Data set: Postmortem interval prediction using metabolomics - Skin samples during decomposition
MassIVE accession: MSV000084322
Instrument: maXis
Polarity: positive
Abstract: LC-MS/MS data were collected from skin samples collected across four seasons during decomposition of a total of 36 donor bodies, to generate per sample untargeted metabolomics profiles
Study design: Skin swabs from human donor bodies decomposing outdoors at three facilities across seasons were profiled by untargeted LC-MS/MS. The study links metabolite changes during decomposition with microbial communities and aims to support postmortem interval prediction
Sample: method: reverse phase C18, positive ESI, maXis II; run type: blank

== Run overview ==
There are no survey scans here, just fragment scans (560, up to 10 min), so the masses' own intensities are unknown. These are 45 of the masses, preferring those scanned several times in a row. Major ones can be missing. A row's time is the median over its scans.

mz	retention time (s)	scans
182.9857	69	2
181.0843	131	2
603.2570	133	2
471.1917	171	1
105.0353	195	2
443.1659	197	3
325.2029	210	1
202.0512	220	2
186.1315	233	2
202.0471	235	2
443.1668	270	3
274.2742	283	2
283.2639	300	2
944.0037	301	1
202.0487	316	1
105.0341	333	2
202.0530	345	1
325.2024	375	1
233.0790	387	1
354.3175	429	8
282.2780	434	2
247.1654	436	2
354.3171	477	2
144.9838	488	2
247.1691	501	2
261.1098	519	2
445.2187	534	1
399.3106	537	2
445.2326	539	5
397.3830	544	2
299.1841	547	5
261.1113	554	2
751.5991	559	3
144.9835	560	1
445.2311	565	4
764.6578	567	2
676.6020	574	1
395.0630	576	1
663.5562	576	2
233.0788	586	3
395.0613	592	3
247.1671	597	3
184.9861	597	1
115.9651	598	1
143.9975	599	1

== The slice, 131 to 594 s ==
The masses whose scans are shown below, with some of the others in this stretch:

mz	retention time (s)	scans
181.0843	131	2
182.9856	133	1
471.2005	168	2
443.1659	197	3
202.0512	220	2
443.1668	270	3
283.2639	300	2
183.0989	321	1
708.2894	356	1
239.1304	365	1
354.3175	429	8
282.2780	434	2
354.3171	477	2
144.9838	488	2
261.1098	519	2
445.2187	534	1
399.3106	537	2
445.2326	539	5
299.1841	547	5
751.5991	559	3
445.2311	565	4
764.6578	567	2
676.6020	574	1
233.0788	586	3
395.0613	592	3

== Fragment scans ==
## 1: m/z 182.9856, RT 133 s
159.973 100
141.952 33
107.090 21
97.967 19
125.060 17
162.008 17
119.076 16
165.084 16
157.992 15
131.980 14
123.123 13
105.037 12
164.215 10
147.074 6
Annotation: Reads as inorganic or metal-containing ion. This scan alone may not settle the call. (p = 0.77)

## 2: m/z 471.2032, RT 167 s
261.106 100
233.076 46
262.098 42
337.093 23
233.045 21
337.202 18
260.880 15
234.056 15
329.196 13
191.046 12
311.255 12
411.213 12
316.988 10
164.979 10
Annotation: Best ion formula, uncertain: C24H32NaO8+. This scan alone may not settle the call. (p = 0.69).
Peak assignments: m/z 191.046 C12H8NaO+; m/z 233.076 C11H14NaO4+

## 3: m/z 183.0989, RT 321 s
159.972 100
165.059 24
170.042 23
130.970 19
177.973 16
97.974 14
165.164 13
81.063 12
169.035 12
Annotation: Best ion formula, uncertain: C10H15O3+. This scan alone may not settle the call. Much of the strong signal is not assigned to this ion.

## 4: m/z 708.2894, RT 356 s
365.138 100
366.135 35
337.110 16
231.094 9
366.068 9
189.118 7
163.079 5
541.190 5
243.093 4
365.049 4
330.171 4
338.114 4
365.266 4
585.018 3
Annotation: Candidate ion formulas, none certain: C31H50NO15S+, score 0.17. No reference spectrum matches.

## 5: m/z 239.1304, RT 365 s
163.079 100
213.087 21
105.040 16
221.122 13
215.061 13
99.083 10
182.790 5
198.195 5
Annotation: Neutral losses: H2O to 221.122. Candidate ion formulas, none certain: C10H23O4S+, score 0.14. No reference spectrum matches.

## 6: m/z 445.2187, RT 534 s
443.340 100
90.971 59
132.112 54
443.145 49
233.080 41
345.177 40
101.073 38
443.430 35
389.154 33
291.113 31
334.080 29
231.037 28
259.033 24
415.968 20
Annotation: Small ions: 132.112 C5H14N3O+, 101.073 C4H9N2O+. Formula: undetermined. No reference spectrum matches.

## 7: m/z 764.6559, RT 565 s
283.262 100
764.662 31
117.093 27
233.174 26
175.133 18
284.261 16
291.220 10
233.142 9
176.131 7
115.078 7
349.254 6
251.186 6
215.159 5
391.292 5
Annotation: Best ion formula, uncertain: C43H90NO9+. This scan alone may not settle the call. (p = 0.67).
Candidates for C43H86O9 [M+NH4]+, with the chance of each: CCCCCCCCCCCCCCCC(=O)OCCOCCOCCOCCOCCOCCOCCOCCCCCCCCCCCCC (0.34); not listed (0.66)
Peak assignments: m/z 175.133 C9H19O3+; m/z 233.174 C12H25O4+; m/z 251.186 C12H27O5+; m/z 283.262 C18H35O2+; m/z 284.261 C17H34NO2+; m/z 349.254 C25H33O+; m/z 764.662 C43H90NO9+ (precursor)

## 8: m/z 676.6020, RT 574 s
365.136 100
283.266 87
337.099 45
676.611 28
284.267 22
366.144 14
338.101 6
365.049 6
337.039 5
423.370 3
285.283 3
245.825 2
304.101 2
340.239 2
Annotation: Best ion formula, uncertain: C39H82NO7+.

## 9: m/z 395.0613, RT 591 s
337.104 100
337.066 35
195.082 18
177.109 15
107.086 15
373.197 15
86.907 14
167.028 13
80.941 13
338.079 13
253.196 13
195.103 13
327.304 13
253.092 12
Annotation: Small ions: 107.086 C8H11+. Formula: undetermined. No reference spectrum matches.

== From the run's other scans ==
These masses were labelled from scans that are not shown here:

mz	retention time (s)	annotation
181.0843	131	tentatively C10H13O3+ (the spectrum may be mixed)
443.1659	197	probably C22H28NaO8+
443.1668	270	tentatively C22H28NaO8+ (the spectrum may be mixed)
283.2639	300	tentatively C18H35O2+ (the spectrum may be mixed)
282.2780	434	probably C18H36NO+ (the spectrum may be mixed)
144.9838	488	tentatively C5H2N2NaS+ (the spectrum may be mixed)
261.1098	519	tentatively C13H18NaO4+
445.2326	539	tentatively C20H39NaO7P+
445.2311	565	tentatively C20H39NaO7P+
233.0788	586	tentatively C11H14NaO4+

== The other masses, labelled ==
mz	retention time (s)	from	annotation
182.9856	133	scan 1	probably an inorganic or metal-containing ion
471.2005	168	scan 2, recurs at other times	tentatively C24H32NaO8+ (perhaps background, or a peak's tail)
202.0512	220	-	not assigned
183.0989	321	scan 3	tentatively C10H15O3+ (the spectrum may be mixed)
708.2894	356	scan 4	not assigned
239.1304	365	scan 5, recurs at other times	not assigned (perhaps background, or a peak's tail)
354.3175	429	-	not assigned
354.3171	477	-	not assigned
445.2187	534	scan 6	not assigned
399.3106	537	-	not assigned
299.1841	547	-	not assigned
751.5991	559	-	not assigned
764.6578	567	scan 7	tentatively C43H90NO9+
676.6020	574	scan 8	tentatively C39H82NO7+
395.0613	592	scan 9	not assigned